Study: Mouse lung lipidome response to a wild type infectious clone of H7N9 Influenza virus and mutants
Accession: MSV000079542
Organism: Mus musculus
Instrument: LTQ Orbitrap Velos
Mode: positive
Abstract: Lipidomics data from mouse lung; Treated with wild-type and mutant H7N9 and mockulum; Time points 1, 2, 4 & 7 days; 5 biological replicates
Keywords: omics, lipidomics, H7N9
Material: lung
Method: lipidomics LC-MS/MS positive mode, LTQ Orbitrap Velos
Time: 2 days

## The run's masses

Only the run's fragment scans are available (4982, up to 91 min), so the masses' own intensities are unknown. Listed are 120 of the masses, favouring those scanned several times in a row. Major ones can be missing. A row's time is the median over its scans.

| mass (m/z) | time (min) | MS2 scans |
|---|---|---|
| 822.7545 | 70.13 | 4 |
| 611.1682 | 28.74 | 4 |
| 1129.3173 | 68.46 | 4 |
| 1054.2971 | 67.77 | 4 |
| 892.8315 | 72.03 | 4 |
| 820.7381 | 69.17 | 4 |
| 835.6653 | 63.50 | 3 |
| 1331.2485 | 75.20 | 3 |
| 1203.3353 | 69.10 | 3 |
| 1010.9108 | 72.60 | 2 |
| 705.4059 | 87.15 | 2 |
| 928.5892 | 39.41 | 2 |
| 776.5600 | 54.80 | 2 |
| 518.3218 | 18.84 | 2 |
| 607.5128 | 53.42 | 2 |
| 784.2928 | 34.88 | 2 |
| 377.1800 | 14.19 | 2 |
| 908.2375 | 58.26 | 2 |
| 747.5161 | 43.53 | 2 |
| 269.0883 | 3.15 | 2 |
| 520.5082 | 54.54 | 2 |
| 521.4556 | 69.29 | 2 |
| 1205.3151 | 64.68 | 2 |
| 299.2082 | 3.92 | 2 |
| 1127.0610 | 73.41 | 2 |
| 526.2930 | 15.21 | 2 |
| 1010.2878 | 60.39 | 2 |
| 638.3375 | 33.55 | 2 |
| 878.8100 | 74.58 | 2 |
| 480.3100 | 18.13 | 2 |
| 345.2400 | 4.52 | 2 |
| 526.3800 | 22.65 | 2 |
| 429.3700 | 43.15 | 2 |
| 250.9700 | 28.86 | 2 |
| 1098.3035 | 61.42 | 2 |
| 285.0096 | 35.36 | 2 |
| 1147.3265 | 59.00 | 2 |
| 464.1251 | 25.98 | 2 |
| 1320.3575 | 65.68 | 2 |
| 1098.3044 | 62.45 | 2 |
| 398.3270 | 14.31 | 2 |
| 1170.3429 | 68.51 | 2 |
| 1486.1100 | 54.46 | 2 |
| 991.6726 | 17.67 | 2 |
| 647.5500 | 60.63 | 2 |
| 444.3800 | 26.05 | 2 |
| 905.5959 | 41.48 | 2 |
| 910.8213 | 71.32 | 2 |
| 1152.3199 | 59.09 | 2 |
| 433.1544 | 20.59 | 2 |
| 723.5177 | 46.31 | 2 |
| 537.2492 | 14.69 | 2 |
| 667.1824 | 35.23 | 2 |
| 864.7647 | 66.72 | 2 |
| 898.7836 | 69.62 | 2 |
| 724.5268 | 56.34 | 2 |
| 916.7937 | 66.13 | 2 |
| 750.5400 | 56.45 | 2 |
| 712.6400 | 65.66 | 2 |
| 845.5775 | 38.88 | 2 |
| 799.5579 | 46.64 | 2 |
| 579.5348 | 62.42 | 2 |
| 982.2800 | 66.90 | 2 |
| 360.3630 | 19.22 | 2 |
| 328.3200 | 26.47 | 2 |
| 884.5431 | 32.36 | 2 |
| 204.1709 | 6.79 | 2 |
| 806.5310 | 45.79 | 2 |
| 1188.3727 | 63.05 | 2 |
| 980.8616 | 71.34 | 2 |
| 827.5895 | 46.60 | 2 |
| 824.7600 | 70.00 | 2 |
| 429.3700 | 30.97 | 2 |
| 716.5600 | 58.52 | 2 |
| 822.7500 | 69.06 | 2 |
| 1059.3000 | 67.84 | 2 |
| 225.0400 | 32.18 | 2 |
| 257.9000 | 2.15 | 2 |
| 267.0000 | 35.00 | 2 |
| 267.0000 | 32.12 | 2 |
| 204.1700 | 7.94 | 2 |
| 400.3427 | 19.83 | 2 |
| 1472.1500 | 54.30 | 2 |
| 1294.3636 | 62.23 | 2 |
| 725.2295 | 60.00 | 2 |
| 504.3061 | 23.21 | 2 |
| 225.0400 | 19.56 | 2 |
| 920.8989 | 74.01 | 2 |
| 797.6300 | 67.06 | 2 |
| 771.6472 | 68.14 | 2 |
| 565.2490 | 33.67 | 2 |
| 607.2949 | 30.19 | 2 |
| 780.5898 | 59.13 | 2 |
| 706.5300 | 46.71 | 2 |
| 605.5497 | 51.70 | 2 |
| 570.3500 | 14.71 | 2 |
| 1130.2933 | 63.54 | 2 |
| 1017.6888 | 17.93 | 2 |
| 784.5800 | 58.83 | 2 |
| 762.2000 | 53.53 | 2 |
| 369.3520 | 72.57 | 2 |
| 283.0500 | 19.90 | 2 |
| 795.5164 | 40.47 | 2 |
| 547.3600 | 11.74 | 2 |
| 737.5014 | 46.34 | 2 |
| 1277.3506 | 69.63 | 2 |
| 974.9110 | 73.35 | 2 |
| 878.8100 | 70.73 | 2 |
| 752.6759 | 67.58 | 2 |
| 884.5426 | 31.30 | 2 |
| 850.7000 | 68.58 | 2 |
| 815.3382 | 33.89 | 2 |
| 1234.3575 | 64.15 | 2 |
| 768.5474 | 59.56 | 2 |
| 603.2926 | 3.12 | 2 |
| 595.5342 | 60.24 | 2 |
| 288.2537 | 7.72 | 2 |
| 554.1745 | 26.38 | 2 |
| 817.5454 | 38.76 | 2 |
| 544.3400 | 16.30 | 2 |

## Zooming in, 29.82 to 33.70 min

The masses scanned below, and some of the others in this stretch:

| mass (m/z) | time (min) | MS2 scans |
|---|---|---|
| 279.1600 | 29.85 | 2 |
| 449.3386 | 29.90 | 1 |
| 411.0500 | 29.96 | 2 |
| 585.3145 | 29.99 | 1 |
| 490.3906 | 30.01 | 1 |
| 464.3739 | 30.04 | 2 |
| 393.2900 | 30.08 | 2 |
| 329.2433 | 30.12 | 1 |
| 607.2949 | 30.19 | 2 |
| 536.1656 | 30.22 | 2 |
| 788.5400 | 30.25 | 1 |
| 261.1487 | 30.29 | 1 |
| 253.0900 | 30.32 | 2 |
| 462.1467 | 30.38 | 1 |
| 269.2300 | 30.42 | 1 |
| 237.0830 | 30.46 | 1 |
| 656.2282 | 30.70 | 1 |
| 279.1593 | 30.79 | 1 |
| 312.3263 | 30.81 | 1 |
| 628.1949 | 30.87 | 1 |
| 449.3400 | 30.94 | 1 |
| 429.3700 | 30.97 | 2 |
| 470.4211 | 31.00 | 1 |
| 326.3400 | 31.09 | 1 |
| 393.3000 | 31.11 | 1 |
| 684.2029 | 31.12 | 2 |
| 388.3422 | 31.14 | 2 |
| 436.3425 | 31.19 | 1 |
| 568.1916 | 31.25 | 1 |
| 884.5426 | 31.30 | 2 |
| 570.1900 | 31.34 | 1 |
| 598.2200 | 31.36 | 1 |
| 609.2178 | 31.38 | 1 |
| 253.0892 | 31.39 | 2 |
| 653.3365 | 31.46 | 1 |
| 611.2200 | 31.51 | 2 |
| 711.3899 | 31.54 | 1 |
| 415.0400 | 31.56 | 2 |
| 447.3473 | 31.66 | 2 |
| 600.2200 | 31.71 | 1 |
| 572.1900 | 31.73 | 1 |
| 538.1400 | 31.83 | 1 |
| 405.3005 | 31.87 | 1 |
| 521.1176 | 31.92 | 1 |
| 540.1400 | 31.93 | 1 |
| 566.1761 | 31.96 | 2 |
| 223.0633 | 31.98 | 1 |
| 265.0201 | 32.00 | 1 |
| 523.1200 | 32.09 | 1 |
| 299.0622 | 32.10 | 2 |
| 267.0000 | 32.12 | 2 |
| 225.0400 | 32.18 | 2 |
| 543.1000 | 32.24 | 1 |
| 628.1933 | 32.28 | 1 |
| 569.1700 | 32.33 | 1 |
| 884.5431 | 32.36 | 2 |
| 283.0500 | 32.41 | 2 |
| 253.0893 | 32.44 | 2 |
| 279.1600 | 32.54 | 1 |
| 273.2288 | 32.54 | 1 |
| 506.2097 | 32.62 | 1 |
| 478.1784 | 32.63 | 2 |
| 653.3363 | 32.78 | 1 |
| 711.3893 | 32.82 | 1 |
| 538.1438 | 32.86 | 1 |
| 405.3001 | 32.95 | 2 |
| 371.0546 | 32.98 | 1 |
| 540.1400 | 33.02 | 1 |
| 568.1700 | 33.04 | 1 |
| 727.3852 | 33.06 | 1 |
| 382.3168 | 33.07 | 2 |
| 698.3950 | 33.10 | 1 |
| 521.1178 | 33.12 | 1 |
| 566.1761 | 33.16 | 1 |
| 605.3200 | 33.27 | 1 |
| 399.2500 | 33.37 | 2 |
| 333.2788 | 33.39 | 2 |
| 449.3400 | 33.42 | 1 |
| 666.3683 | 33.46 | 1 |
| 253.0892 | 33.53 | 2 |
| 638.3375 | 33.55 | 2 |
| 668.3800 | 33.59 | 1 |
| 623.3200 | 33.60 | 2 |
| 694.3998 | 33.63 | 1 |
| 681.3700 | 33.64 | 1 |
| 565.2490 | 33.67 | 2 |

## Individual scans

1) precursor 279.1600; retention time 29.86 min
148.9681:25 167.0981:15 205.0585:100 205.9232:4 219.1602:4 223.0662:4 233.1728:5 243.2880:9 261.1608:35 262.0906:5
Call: Ion formula probably C16H23O4+. This scan alone may not settle the call. Much of the strong signal is not assigned to this ion.

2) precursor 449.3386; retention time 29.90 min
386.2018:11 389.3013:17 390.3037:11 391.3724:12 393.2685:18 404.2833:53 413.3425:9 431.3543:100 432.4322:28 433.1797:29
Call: Ion formula probably C26H45N2O4+. This scan alone may not settle the call. Much of the strong signal is not assigned to this ion.

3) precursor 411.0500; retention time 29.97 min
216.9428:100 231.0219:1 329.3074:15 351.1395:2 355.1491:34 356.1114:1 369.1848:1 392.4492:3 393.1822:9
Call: Likely inorganic or metal-containing ion. This scan alone may not settle the call.

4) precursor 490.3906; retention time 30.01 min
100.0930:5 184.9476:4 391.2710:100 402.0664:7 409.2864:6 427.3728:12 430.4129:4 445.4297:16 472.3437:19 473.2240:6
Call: Ion formula probably C30H52NO4+. This scan alone may not settle the call.
Candidates for C30H48O4 [M+NH4]+, with the chance of each: Hederagenin, CC1(C)CCC2(C(=O)O)CCC3(C)C(=CCC4C5(C)CCC(O)C(C)(CO)C5CCC43C)C2C1: 8%; Maslinic acid, CC1(C)CCC2(C(=O)O)CCC3(C)C(=CCC4C5(C)CC(O)C(O)C(C)(C)C5CCC43C)C2C1: 3%; something else: 89%
Fragment ions: m/z 391.2710 C23H37NO4+•

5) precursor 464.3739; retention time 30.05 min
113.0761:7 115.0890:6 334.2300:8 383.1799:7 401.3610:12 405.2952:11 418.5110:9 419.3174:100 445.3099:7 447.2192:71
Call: Composition C28H50NO4+; not identified further. This scan alone may not settle the call.
Fragment ions: m/z 419.3174 C26H43O4+

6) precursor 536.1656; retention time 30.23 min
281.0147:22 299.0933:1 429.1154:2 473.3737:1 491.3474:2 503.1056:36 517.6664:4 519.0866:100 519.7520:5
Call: Likely siloxane background ion. This scan alone may not settle the call.

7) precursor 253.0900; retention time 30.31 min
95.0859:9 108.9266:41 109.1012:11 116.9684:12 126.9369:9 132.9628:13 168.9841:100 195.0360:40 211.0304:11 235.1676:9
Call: Fragments with one fitting formula: 109.1012 C8H13+, 95.0859 C7H11+.

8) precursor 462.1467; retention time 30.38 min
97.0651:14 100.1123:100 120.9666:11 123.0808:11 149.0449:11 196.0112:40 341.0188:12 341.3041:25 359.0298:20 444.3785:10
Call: Fragments with one fitting formula: 123.0808 C8H11O+, 100.1123 C6H14N+, 97.0651 C6H9O+.

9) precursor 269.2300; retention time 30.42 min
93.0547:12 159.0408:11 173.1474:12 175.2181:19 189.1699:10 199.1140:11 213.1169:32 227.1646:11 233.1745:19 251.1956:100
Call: No confident match or formula.

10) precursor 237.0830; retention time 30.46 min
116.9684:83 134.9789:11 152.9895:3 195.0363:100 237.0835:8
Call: Likely inorganic or metal-containing ion.

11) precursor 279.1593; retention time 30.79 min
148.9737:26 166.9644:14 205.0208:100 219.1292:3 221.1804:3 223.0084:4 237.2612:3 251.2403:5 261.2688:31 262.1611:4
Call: Composition C16H23O4+; not identified further. This scan alone may not settle the call. Much of the strong signal is not assigned to this ion.

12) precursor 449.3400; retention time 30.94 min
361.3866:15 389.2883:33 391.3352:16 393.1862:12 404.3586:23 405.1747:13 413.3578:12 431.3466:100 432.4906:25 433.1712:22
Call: Ion formula probably C26H45N2O4+. This scan alone may not settle the call. Much of the strong signal is not assigned to this ion.

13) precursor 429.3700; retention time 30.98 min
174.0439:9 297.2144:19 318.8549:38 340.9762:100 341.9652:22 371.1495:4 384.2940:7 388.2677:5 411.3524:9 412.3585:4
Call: Likely siloxane background ion. This scan alone may not settle the call.

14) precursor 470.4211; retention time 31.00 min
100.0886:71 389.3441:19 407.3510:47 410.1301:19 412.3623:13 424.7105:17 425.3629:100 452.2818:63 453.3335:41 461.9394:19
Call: Composition C28H56NO4+; not identified further.
Fragment ions: m/z 425.3629 C26H49O4+; m/z 407.3510 C26H47O3+; m/z 389.3441 C26H45O2+

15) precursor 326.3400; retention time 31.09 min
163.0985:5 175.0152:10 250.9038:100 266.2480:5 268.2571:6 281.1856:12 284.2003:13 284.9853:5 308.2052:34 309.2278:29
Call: Ion formula probably C21H44NO+. This scan alone may not settle the call. Much of the strong signal is not assigned to this ion.

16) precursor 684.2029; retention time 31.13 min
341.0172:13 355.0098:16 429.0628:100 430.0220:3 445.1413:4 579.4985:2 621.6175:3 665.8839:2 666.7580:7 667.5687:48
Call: Likely siloxane background ion. This scan alone may not settle the call.

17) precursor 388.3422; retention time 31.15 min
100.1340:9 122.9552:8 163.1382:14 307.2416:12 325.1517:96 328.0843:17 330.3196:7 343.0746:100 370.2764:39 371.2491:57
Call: Ion formula probably C22H46NO4+. This scan alone may not settle the call. Much of the strong signal is not assigned to this ion.

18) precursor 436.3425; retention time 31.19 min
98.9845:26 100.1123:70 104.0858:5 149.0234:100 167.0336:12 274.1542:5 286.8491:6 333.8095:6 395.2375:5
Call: Ion formula probably C26H46NO4+. Another ion of the same compound would help confirm this.
Fragment ions: m/z 167.0336 C8H7O4+; m/z 149.0234 C8H5O3+

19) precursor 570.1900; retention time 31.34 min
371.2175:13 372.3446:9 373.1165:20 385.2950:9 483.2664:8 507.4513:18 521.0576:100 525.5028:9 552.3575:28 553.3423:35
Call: Ion formula probably C28H32N3O8S+. Much of the strong signal is not assigned to this ion.

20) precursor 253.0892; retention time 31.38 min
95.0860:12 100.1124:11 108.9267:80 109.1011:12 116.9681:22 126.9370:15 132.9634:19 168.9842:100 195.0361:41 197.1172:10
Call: Fragments with one fitting formula: 109.1011 C8H13+, 95.0860 C7H11+.

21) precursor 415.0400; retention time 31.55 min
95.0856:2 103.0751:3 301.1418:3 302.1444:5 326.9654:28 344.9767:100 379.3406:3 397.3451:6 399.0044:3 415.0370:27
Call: Likely inorganic or metal-containing ion.

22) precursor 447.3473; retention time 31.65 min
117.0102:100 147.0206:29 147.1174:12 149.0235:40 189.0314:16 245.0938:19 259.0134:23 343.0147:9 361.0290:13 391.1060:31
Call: Fragments with one fitting formula: 147.1174 C11H15+.

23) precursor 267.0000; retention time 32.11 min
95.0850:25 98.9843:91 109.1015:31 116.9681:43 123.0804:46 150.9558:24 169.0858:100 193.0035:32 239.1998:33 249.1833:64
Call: Likely inorganic or metal-containing ion. This scan alone may not settle the call.

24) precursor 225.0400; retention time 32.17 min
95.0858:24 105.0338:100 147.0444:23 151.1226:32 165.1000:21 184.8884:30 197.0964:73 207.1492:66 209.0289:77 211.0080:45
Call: Unknown.

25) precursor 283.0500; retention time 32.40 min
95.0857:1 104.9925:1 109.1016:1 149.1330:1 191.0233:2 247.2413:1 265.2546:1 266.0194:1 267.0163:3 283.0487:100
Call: Fragments with one fitting formula: 95.0857 C7H11+.

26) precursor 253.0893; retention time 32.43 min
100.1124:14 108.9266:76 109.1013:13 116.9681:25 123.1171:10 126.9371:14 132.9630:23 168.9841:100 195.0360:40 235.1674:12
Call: Fragments with one fitting formula: 123.1171 C9H15+, 109.1013 C8H13+.

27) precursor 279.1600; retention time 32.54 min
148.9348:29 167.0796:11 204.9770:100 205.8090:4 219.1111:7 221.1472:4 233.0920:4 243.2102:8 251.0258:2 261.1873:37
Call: Composition C16H23O4+; not identified further. This scan alone may not settle the call. Much of the strong signal is not assigned to this ion.

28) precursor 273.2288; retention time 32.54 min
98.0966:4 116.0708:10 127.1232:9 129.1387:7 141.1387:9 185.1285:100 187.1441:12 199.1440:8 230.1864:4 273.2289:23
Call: C13H29N4O2+; most likely C13H28N4O2 as [M+H]+. No structure assigned.
Fragment ions: m/z 273.2289 C13H29N4O2+ precursor; m/z 199.1440 C10H19N2O2+; m/z 187.1441 C9H19N2O2+; m/z 185.1285 C9H17N2O2+; m/z 141.1387 C8H17N2+; m/z 129.1387 C7H17N2+; m/z 127.1232 C7H15N2+; m/z 116.0708 C5H10NO2+

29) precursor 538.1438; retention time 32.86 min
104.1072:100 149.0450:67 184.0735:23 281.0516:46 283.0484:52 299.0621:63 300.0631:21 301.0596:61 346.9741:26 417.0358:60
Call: Fragments with one fitting formula: 104.1072 C5H14NO+. Possible markers: 104.1072 (choline).

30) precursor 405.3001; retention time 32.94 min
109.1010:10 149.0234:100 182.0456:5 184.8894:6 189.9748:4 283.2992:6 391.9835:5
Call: Ion formula probably C25H41O4+.
Candidates for C25H40O4 [M+H]+, with the chance of each: 2-(5-ethyl-13-methyltetradecan-7-yl)oxycarbonylbenzoic acid, CCCCC(CC)CC(CCCCCC(C)C)OC(=O)c1ccccc1C(=O)O: 11%; 2-(3,14-dimethylpentadecan-4-yloxycarbonyl)benzoic acid, CCC(C)C(CCCCCCCCCC(C)C)OC(=O)c1ccccc1C(=O)O: 4%; something else: 85%
Fragment ions: m/z 149.0234 C8H5O3+; m/z 109.1010 C8H13+

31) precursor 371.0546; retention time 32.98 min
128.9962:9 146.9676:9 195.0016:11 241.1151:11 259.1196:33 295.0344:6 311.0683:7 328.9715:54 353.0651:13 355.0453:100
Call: Likely metal adduct ion. This scan alone may not settle the call.

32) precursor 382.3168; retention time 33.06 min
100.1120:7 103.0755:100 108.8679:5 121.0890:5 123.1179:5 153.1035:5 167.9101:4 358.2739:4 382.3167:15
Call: Fragments with one fitting formula: 103.0755 C5H11O2+, 100.1120 C6H14N+.

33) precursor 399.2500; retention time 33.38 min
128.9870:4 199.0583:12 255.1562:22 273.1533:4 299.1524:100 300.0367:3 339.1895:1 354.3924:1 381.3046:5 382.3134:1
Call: Composition C18H40O7P+; not identified further. This scan alone may not settle the call. Much of the strong signal is not assigned to this ion.

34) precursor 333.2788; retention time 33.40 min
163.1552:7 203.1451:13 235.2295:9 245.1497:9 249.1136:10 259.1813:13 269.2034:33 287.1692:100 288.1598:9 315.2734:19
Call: Ion formula probably C22H37O2+. Much of the strong signal is not assigned to this ion.

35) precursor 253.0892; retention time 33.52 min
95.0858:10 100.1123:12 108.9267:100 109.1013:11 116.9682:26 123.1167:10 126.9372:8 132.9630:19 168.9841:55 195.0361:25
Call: Fragments with one fitting formula: 123.1167 C9H15+, 109.1013 C8H13+, 95.0858 C7H11+.

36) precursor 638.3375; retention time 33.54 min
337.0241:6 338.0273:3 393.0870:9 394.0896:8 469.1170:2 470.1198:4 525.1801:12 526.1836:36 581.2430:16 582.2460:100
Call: Ion formula probably C33H54NO7P2+. Another ion of the same compound would help confirm this. Much of the strong signal is not assigned to this ion.

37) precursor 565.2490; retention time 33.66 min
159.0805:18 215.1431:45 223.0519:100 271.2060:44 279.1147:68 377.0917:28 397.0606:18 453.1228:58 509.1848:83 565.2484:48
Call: Ion formula probably C29H43O7P2+.
Fragment ions: m/z 565.2484 C29H43O7P2+ precursor; m/z 509.1848 C25H35O7P2+; m/z 453.1228 C21H27O7P2+; m/z 397.0606 C17H19O7P2+; m/z 377.0917 C15H23O7P2+; m/z 279.1147 C15H20O3P+; m/z 271.2060 C19H27O+; m/z 223.0519 C11H12O3P+; m/z 215.1431 C15H19O+; m/z 159.0805 C11H11O+

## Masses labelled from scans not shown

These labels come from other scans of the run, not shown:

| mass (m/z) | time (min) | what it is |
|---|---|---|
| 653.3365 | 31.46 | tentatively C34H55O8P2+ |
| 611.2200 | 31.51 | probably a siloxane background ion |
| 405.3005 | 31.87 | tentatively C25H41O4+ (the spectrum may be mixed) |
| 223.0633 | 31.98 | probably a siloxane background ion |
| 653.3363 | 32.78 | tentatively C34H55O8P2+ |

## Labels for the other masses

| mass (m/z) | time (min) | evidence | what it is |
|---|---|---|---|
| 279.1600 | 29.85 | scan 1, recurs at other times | tentatively C16H23O4+ (the spectrum may be mixed) (perhaps background, or a peak's tail) |
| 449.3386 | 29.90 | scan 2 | tentatively C26H45N2O4+ (the spectrum may be mixed) |
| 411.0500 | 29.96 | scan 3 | probably an inorganic or metal-containing ion |
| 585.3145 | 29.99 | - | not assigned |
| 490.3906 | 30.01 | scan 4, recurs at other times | tentatively C30H52NO4+ (perhaps background, or a peak's tail) |
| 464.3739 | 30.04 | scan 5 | probably C28H50NO4+ |
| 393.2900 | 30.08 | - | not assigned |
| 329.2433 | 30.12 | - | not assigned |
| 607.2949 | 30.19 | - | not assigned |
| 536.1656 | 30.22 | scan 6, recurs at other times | probably a siloxane background ion (perhaps background, or a peak's tail) |
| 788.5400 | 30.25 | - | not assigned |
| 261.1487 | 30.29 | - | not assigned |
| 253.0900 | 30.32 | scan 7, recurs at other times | not assigned (perhaps background, or a peak's tail) |
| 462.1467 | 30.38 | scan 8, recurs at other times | not assigned (perhaps background, or a peak's tail) |
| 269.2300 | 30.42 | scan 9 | not assigned |
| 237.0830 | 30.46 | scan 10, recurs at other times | probably an inorganic or metal-containing ion (perhaps background, or a peak's tail) |
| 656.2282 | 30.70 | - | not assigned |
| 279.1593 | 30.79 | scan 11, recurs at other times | probably C16H23O4+ (the spectrum may be mixed) (perhaps background, or a peak's tail) |
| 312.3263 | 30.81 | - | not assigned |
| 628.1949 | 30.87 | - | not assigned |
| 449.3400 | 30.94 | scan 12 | tentatively C26H45N2O4+ (the spectrum may be mixed) |
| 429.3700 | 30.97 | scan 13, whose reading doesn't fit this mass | not assigned |
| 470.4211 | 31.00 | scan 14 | C28H56NO4+ |
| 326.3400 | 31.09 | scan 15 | tentatively C21H44NO+ (the spectrum may be mixed) |
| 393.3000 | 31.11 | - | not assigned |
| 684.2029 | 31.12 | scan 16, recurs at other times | probably a siloxane background ion (perhaps background, or a peak's tail) |
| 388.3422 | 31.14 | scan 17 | tentatively C22H46NO4+ (the spectrum may be mixed) |
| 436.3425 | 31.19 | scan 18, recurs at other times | tentatively C26H46NO4+ (perhaps background, or a peak's tail) |
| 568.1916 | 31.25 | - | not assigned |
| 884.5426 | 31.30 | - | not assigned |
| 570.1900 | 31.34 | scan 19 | tentatively C28H32N3O8S+ (the spectrum may be mixed) |
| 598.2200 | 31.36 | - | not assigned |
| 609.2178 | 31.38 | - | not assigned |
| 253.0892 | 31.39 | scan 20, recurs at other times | not assigned (perhaps background, or a peak's tail) |
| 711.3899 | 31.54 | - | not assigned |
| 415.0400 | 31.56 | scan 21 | probably an inorganic or metal-containing ion |
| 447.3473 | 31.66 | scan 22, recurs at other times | not assigned (perhaps background, or a peak's tail) |
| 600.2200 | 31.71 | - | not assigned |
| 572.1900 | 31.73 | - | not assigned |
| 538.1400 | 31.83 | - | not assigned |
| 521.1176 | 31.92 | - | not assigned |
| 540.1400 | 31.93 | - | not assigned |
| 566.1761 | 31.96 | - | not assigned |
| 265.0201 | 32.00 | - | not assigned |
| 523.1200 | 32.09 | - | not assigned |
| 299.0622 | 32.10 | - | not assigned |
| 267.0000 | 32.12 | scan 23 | probably an inorganic or metal-containing ion |
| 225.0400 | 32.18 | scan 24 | not assigned |
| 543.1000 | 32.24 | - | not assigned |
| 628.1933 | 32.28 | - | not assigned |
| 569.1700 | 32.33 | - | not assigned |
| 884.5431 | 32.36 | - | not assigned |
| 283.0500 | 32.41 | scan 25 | not assigned |
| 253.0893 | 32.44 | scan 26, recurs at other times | not assigned (perhaps background, or a peak's tail) |
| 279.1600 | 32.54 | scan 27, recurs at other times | probably C16H23O4+ (the spectrum may be mixed) (perhaps background, or a peak's tail) |
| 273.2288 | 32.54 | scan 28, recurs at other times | probably C13H28N4O2 [M+H]+ (perhaps background, or a peak's tail) |
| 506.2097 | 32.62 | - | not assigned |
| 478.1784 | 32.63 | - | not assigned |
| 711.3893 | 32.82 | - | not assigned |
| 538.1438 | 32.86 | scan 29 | not assigned |
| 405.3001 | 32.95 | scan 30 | tentatively C25H41O4+ |
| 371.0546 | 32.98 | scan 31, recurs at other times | probably a metal adduct ion (perhaps background, or a peak's tail) |
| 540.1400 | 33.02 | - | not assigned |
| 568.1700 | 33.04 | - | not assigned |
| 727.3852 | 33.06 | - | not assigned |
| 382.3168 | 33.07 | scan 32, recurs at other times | not assigned (perhaps background, or a peak's tail) |
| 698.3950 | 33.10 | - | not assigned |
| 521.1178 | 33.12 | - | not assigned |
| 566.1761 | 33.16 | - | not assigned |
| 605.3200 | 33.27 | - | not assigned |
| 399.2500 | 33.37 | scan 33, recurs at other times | probably C18H40O7P+ (the spectrum may be mixed) (perhaps background, or a peak's tail) |
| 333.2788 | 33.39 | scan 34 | tentatively C22H37O2+ (the spectrum may be mixed) |
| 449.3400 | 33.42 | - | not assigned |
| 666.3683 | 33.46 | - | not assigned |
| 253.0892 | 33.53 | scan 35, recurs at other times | not assigned (perhaps background, or a peak's tail) |
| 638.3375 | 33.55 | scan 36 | tentatively C33H54NO7P2+ (the spectrum may be mixed) |
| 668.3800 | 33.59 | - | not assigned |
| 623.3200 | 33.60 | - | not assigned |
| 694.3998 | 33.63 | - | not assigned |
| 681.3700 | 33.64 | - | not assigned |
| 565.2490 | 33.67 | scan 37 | tentatively C29H43O7P2+ |